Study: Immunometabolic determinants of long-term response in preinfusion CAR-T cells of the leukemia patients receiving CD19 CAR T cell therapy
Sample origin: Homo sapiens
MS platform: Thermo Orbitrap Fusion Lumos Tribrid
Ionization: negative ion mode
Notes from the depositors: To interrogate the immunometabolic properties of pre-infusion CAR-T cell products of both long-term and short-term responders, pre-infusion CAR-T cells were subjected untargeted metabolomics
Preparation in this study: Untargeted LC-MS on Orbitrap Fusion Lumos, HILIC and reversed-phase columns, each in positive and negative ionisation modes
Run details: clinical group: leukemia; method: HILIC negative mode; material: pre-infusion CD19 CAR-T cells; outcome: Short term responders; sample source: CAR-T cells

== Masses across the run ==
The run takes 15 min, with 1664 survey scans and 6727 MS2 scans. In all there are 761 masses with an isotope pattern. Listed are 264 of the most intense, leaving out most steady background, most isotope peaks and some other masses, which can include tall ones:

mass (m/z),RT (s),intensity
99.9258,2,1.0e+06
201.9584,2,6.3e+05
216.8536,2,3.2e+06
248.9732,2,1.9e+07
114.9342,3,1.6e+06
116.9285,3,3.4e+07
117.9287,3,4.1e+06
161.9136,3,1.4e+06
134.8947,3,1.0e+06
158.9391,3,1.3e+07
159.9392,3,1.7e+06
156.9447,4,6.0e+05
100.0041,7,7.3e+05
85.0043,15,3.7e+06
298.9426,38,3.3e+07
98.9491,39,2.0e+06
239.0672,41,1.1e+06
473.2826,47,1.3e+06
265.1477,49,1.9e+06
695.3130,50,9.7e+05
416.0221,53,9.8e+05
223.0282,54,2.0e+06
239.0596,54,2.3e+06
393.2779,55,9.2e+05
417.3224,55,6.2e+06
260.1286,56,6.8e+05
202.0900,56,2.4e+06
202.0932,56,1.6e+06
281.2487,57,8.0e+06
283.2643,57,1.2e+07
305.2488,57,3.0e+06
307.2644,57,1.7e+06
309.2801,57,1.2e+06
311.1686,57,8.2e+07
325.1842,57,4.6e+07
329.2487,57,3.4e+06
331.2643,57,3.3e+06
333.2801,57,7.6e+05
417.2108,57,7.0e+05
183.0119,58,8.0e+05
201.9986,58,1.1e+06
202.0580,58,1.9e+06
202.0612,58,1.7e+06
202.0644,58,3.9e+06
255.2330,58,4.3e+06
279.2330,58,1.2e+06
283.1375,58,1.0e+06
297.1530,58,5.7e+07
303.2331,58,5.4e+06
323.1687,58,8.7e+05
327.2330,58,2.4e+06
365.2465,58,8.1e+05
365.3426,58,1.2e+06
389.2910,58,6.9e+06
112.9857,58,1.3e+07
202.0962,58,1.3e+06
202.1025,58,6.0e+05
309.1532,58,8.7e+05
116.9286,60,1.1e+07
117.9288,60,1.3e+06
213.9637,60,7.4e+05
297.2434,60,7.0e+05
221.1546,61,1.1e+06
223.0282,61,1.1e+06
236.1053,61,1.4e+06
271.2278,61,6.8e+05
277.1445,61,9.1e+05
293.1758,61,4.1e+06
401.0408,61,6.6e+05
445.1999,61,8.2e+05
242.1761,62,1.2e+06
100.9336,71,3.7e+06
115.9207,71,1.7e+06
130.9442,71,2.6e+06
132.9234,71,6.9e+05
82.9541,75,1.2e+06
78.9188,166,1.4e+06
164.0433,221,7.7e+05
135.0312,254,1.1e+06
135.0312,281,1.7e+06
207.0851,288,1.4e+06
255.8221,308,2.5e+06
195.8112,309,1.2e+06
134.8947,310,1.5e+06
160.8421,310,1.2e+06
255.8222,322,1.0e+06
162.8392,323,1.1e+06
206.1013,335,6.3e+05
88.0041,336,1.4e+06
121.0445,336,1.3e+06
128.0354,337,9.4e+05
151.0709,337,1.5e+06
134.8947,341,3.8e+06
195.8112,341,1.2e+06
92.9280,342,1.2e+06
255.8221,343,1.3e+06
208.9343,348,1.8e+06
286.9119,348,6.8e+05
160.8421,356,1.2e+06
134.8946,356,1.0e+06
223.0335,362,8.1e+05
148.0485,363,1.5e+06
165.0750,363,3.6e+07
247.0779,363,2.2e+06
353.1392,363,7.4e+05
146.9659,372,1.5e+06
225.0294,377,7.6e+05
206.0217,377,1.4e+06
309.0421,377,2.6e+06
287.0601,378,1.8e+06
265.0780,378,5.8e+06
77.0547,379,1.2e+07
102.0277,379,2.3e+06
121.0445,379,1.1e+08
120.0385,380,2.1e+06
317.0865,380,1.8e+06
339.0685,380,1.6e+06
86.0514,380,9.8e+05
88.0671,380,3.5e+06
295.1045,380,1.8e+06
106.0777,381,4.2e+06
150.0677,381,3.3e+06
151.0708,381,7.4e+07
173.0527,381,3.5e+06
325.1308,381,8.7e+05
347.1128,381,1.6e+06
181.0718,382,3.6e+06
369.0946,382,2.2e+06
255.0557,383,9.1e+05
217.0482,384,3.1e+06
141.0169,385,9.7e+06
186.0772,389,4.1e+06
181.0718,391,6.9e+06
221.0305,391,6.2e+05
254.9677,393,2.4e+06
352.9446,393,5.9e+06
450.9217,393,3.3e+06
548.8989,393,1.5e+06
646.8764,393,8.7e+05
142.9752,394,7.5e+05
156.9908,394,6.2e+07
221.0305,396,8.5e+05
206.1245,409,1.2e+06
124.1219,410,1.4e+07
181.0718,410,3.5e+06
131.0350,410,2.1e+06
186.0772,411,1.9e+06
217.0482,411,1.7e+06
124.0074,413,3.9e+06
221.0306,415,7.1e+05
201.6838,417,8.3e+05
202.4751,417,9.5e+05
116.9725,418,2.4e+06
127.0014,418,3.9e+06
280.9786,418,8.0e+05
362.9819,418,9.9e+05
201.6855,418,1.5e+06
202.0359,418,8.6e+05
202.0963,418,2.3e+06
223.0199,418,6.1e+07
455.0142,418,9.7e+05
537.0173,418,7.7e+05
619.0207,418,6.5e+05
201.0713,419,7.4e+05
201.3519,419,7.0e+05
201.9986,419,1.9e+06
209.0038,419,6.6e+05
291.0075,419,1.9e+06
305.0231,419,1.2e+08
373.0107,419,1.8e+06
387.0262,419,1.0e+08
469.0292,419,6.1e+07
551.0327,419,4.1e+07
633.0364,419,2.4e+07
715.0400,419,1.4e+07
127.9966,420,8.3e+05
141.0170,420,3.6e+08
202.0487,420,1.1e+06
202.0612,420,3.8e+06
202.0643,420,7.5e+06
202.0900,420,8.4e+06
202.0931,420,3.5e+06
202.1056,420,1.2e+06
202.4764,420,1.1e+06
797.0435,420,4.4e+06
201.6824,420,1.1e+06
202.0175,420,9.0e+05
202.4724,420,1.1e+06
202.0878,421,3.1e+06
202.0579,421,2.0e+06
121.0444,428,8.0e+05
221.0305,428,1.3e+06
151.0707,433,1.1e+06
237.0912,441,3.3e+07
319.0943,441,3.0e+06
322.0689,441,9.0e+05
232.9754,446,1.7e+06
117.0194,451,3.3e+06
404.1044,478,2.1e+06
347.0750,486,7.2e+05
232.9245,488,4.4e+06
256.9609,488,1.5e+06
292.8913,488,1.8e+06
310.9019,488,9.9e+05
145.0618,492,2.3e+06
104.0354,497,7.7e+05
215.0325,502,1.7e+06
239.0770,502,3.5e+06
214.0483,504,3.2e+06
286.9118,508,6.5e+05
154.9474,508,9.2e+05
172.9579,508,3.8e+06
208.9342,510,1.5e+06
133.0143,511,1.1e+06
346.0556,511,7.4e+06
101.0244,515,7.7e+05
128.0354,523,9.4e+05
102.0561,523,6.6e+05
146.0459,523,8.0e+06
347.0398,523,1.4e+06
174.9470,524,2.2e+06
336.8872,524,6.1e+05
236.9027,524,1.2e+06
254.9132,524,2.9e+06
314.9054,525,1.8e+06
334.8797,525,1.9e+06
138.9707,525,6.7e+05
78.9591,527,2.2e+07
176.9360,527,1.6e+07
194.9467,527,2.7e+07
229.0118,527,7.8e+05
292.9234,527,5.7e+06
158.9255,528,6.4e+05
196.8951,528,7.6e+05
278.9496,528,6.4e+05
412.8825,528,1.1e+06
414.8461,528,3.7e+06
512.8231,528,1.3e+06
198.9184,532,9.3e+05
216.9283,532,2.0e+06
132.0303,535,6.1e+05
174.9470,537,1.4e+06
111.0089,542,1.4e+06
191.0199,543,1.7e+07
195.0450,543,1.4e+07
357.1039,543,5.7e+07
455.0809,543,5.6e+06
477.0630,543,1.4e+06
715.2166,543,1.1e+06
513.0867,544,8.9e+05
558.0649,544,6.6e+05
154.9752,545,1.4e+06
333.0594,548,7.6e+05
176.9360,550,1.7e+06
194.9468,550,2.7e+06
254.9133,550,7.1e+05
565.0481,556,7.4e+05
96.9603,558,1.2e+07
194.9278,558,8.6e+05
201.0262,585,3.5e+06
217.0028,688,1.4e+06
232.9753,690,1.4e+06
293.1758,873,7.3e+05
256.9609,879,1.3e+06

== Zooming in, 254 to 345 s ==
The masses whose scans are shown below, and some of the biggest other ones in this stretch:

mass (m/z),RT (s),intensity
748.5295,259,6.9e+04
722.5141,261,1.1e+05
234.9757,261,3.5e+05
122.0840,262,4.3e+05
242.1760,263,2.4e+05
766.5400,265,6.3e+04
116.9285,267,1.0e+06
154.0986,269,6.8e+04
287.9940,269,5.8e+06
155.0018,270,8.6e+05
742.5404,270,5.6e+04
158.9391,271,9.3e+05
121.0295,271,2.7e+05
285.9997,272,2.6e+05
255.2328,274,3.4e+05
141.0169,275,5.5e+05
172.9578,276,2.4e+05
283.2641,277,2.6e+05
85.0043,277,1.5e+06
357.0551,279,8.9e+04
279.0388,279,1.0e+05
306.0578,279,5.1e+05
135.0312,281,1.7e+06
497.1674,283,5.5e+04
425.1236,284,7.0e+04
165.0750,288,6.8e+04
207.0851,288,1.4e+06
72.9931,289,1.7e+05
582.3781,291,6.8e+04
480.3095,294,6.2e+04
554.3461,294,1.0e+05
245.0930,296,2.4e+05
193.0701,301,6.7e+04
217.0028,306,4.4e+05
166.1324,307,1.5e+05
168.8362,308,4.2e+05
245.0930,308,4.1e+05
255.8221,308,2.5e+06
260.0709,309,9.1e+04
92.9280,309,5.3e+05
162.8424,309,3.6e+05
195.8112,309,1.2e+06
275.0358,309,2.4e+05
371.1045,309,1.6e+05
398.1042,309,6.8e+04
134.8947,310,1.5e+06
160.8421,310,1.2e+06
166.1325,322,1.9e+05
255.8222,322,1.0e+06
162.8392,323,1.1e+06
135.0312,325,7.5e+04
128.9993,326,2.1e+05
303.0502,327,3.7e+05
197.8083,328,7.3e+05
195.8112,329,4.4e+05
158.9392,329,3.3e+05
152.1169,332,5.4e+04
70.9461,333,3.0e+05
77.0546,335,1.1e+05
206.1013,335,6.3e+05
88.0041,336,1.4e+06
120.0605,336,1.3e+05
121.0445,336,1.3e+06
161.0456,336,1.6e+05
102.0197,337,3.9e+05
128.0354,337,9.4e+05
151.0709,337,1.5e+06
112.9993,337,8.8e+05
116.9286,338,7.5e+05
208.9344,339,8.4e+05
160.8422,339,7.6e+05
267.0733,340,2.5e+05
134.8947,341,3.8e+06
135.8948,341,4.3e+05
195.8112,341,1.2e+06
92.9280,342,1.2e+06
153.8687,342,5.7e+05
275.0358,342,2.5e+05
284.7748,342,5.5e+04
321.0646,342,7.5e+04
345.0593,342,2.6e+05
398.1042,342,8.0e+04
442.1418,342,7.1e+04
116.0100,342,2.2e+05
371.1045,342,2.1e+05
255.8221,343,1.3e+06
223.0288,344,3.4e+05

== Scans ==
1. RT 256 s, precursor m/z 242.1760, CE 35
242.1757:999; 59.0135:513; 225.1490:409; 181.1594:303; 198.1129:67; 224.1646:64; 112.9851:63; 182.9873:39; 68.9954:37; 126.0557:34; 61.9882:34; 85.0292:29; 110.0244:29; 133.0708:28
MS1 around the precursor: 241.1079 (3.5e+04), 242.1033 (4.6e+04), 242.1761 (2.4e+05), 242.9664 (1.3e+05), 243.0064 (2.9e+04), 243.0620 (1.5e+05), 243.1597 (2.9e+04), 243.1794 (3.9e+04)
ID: Fragments: 225.1490 C13H21O3-, 224.1646 C13H22NO2-, 198.1129 C10H16NO3-, 181.1594 C12H21O-, 126.0557 C6H8NO2-, 59.0135 C2H3O2-. Likely formula C13H25NO3 ([M-H]-, ion C13H24NO3-). (p = 0.74). Class: Fatty Acyls.
Ranked candidates for C13H25NO3 [M-H]-:
  0.07 13-amino-13-oxotridecanoic acid, NC(=O)CCCCCCCCCCCC(=O)O (in silico)
  0.04 2-amino-4-oxotridecanoic acid, CCCCCCCCCC(=O)CC(N)C(=O)O
  0.89 something else

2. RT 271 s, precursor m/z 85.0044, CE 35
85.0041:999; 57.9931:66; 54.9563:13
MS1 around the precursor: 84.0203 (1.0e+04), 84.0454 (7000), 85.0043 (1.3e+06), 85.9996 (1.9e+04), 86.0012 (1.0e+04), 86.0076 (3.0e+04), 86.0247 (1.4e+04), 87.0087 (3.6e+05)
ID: Losses from the precursor: HCN to 57.9931. Likely formula C2H2N2O2 ([M-H]-, ion C2HN2O2-). This scan alone may not settle the call. (p = 0.92).
Ranked candidates for C2H2N2O2 [M-H]-:
  0.43 1-cyano-N-hydroxyformamide, N#CC(=O)NO
  0.06 Furoxan, [O-][n+]1ccno1
  0.51 something else

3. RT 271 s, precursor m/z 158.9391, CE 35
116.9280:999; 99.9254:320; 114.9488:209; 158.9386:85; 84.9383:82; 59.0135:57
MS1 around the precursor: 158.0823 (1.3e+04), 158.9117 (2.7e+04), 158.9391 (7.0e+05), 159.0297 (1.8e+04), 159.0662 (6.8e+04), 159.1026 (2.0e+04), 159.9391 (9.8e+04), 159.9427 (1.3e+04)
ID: Likely inorganic or metal-containing ion. (p = 0.80)

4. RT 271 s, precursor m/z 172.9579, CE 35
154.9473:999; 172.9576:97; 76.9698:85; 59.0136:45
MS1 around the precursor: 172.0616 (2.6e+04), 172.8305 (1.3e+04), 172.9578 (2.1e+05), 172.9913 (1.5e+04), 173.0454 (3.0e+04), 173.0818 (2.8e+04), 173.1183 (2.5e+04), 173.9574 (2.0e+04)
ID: Likely inorganic or metal-containing ion. (p = 0.80)

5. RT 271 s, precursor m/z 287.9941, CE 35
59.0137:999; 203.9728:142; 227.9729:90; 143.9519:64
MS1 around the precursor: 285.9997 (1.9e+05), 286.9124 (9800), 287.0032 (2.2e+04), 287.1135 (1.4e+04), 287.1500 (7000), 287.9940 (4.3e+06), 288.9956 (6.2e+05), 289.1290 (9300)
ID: Fragments with one fitting formula: 59.0137 C2H3O2-. Tentative formulas, best first: C8H8N3O5P2- 0.20.

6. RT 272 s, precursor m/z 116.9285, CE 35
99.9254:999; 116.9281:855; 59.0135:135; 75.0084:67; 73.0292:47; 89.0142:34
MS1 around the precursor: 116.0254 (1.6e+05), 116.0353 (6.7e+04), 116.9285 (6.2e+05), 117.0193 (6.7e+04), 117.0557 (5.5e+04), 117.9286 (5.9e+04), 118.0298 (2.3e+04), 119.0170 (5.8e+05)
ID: No confident match or formula.

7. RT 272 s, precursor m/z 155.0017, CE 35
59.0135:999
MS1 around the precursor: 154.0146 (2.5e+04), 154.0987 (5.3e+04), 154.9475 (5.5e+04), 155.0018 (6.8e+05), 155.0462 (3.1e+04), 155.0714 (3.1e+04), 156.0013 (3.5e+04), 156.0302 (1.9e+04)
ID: Tentative composition C3H7O5S-. This spectrum alone may not be enough to confirm it. (p = 0.84).
Ranked candidates for C3H8O5S [M-H]-:
  0.45 LLQ, O=S(=O)(O)CC(O)CO
  0.03 2,2-dihydroxypropane-1-sulfonic acid, CC(O)(O)CS(=O)(=O)O
  0.52 something else

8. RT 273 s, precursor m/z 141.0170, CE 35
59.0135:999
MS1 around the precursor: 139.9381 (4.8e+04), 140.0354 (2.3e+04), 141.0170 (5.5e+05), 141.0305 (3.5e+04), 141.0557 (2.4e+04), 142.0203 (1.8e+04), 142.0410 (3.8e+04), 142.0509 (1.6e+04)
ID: Likely formula C4H8O4 ([M+Na-2H]-, ion C4H6NaO4-). This ion alone may not settle the call. (p = 0.83)

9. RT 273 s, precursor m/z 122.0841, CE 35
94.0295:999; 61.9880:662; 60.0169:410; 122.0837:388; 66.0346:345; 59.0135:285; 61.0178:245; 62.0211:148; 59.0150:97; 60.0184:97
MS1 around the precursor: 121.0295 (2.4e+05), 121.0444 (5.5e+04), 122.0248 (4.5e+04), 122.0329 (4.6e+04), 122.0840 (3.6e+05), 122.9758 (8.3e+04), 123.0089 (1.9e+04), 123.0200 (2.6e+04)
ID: Fragments with one fitting formula: 66.0346 C4H4N-.

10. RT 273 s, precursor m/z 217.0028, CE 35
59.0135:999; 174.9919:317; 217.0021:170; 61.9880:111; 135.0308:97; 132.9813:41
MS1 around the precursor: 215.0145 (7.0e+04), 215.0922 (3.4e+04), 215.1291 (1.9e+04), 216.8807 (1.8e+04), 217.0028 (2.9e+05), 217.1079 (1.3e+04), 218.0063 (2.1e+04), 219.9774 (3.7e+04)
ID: Losses from the precursor: C2H2O to 174.9919. Fragments with one fitting formula: 135.0308 C5H3N4O-, 59.0135 C2H3O2-.

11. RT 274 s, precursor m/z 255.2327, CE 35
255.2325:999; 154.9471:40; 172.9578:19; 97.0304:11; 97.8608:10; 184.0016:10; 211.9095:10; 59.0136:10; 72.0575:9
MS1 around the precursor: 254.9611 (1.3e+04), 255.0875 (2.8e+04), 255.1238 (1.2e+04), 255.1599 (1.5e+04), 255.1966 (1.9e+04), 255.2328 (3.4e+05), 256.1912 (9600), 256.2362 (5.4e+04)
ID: Tentative composition C16H31O2-.

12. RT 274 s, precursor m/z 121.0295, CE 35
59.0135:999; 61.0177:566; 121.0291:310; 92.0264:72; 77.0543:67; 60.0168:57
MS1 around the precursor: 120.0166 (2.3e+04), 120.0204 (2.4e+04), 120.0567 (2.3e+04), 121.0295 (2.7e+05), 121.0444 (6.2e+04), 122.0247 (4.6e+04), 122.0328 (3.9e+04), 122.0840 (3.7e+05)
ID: Likely formula C7H6O2 ([M-H]-, ion C7H5O2-).

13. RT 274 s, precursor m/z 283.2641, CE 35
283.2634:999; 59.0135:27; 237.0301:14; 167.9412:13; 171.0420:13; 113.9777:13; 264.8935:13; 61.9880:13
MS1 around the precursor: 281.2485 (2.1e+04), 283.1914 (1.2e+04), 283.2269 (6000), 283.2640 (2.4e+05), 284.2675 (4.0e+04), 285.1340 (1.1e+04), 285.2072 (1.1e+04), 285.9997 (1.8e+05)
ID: Ion formula C18H35O2-; adduct and structure open.

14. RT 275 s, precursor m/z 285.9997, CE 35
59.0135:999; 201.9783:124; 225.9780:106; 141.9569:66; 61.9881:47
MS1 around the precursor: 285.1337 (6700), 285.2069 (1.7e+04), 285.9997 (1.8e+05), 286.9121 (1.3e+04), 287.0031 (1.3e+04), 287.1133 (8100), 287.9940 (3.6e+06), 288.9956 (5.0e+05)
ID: Losses from the precursor: C2H4O2 to 225.9780. Fragments with one fitting formula: 59.0135 C2H3O2-.

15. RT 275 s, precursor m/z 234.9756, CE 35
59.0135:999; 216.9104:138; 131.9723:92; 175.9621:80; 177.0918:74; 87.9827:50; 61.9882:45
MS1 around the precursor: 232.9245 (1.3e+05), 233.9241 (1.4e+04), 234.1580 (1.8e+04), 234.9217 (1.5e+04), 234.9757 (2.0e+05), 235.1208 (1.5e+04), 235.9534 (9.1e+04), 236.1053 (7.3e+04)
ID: Fragments with one fitting formula: 59.0135 C2H3O2-. Tentative formulas, best first: C6H4ClN2O6- 0.10.

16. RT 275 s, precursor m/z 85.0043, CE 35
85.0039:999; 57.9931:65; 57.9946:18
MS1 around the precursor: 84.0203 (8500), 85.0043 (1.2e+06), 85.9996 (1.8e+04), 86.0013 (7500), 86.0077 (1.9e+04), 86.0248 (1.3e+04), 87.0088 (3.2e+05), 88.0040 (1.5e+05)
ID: Losses from the precursor: HCN to 57.9931. Likely formula C2H2N2O2 ([M-H]-, ion C2HN2O2-). This scan alone may not settle the call. (p = 0.88)

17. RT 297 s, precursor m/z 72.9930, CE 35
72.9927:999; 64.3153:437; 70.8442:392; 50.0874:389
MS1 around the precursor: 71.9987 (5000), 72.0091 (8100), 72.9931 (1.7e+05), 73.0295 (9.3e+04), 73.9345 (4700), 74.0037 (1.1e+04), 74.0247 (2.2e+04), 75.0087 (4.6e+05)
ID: Ion formula C2HO3-; adduct and structure open. This scan alone may not settle the call.

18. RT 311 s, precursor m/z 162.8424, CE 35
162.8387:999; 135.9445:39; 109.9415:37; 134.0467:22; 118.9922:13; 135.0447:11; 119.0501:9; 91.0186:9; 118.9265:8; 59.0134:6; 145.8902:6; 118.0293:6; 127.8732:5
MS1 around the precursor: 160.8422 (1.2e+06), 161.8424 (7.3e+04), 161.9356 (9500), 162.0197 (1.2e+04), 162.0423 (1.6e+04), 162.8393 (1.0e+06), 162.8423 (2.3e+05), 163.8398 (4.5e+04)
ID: Unknown. The spectrum may be mixed.

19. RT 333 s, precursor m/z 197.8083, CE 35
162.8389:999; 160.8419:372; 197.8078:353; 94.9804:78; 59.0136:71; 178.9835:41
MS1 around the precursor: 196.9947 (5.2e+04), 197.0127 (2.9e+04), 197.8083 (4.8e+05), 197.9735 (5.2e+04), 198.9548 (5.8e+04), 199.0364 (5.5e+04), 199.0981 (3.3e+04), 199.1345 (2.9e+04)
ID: Likely inorganic or metal-containing ion. (p = 0.80)

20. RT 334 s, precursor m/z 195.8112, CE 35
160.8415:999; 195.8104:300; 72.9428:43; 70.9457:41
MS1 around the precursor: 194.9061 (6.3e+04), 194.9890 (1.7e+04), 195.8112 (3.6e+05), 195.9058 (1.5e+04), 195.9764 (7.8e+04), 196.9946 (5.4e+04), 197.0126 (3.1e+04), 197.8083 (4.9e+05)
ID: Likely inorganic or metal-containing ion. (p = 0.80)

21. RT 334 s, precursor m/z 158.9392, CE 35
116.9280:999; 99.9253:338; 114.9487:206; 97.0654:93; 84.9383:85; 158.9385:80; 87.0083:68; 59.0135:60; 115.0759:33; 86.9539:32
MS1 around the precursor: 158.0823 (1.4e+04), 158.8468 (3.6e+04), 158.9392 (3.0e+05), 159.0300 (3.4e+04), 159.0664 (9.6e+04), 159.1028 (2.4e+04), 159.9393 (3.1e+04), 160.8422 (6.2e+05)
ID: Likely inorganic or metal-containing ion. (p = 0.80)

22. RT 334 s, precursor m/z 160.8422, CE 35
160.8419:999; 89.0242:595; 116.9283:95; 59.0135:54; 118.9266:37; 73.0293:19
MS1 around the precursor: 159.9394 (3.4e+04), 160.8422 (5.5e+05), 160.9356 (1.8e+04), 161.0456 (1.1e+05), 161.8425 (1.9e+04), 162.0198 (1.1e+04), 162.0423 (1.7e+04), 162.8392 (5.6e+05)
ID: Unassigned.

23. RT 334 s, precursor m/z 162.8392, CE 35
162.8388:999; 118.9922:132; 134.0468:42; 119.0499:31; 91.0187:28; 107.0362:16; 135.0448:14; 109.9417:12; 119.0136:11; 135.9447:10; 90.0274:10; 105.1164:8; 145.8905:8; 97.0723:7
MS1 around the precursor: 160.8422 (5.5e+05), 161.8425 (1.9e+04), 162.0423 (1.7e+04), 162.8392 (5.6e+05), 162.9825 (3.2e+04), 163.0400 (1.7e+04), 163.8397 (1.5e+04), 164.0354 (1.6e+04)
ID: No confident match or formula.

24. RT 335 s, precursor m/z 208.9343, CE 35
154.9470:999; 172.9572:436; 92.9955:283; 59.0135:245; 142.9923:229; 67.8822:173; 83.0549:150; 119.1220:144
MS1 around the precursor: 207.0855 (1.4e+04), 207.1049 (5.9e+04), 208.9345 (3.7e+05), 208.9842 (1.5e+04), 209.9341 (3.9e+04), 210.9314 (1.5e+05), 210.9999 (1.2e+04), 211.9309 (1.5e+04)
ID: Losses from the precursor: HCl to 172.9572.

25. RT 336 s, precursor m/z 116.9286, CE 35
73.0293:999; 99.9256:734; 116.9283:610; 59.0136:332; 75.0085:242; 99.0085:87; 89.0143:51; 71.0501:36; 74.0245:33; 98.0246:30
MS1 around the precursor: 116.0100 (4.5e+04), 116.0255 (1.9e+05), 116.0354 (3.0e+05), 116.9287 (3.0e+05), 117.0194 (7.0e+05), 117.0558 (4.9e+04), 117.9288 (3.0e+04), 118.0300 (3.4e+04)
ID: Likely inorganic or metal-containing ion. This scan alone may not settle the call. (p = 0.78) The spectrum may be mixed.

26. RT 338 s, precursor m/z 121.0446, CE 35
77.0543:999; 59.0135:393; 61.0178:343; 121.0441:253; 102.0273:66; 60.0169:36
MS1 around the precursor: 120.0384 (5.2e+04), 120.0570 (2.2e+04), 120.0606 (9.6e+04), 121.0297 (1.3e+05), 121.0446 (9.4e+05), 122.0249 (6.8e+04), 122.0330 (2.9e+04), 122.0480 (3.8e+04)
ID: Losses from the precursor: CO2 to 77.0543.

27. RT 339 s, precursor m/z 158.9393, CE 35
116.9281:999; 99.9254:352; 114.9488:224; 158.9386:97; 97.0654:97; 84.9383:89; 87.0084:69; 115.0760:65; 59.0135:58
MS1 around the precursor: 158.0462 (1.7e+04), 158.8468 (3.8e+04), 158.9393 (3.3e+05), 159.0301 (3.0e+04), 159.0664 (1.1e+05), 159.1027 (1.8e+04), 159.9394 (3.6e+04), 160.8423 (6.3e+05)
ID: Likely inorganic or metal-containing ion. (p = 0.80)

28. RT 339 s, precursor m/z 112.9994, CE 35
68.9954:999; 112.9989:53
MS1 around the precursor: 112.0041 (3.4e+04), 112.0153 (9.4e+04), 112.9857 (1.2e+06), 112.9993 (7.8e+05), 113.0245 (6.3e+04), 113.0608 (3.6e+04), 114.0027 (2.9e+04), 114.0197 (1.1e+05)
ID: Tentative composition C3HN2O3-. This scan alone may not settle the call. Some main peaks are unassigned, so the spectrum may be mixed. The spectrum may be mixed.

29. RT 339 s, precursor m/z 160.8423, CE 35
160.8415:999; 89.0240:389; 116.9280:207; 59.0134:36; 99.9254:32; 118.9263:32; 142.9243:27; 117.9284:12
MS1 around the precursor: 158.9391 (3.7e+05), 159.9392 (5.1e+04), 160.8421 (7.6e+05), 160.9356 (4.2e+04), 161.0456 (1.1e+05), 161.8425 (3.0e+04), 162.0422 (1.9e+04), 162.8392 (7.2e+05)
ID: No annotation.

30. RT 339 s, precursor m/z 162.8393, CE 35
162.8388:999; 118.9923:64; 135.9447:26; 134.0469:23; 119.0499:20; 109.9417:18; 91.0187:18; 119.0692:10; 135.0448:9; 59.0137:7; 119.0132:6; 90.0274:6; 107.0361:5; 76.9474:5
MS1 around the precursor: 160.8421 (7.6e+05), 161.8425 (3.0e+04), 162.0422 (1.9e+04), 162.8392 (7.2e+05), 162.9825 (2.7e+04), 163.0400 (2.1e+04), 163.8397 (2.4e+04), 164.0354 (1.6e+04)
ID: Unassigned.

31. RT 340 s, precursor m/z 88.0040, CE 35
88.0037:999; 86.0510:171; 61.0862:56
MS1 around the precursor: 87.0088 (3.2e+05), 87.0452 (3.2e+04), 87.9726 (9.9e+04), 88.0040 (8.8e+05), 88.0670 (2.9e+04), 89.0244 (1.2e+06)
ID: Tentative composition C2H2NO3-.

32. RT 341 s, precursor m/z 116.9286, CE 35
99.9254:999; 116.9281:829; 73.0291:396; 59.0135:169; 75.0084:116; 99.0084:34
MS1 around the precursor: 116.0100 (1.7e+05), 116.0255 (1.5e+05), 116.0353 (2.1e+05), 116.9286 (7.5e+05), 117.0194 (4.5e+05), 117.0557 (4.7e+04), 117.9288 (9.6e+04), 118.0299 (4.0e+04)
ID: Likely inorganic or metal-containing ion. This scan alone may not settle the call. (p = 0.78)

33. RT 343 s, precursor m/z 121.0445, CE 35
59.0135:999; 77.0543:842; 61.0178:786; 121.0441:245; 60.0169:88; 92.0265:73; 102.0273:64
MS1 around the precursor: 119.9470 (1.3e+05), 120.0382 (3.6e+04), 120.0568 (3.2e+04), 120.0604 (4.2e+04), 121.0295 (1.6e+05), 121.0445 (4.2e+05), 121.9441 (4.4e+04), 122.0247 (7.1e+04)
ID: Losses from the precursor: CO2 to 77.0543.

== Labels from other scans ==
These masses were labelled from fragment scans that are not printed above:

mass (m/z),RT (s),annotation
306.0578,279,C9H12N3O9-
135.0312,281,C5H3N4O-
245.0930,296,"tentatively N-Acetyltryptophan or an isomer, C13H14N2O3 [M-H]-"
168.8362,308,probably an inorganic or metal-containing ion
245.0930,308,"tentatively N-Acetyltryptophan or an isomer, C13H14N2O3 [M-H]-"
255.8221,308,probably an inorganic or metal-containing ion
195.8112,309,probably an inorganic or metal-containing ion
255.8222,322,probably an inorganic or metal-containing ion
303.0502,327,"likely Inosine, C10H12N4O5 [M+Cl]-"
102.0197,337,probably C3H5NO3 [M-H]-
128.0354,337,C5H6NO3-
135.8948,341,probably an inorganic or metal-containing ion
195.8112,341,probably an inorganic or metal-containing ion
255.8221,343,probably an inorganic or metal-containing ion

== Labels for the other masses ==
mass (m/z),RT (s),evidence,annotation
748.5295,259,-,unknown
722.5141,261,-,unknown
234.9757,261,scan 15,unknown
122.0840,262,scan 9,unknown
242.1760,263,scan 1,probably C13H25NO3 [M-H]-
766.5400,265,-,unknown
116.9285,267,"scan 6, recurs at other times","unknown (perhaps background, or a peak's tail)"
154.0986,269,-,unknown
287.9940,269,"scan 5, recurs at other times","unknown (perhaps background, or a peak's tail)"
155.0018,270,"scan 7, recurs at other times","tentatively C3H7O5S- (perhaps background, or a peak's tail)"
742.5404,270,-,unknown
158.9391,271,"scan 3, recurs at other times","probably an inorganic or metal-containing ion (perhaps background, or a peak's tail)"
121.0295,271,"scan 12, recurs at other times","probably C7H6O2 [M-H]- (perhaps background, or a peak's tail)"
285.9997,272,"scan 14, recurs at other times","unknown (perhaps background, or a peak's tail)"
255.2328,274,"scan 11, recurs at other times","tentatively C16H31O2- (perhaps background, or a peak's tail)"
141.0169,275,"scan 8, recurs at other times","probably C4H8O4 [M+Na-2H]- (perhaps background, or a peak's tail)"
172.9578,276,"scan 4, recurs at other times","probably an inorganic or metal-containing ion (perhaps background, or a peak's tail)"
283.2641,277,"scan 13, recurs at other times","probably C18H35O2- (perhaps background, or a peak's tail)"
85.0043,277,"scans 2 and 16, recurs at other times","probably C2H2N2O2 [M-H]- (perhaps background, or a peak's tail)"
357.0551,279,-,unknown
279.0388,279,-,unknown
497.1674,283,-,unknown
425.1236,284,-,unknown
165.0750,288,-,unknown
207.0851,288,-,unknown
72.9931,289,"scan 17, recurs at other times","probably C2HO3- (perhaps background, or a peak's tail)"
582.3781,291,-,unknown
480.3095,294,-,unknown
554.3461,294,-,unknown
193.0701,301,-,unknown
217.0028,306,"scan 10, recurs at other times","unknown (perhaps background, or a peak's tail)"
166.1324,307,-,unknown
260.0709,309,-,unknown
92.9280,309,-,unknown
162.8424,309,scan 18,unknown
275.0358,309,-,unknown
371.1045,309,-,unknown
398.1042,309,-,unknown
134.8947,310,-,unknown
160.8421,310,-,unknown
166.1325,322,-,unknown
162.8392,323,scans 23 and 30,unknown
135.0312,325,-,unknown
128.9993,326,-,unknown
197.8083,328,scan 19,probably an inorganic or metal-containing ion
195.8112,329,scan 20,probably an inorganic or metal-containing ion
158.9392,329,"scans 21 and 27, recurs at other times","probably an inorganic or metal-containing ion (perhaps background, or a peak's tail)"
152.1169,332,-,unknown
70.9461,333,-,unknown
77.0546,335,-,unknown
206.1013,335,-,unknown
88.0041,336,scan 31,tentatively C2H2NO3-
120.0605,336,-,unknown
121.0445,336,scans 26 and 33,unknown
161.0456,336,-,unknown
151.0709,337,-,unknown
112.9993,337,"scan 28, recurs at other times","tentatively C3HN2O3- (the spectrum may be mixed) (perhaps background, or a peak's tail)"
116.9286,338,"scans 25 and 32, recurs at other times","probably an inorganic or metal-containing ion (perhaps background, or a peak's tail)"
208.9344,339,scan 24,unknown
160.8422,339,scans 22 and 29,unknown
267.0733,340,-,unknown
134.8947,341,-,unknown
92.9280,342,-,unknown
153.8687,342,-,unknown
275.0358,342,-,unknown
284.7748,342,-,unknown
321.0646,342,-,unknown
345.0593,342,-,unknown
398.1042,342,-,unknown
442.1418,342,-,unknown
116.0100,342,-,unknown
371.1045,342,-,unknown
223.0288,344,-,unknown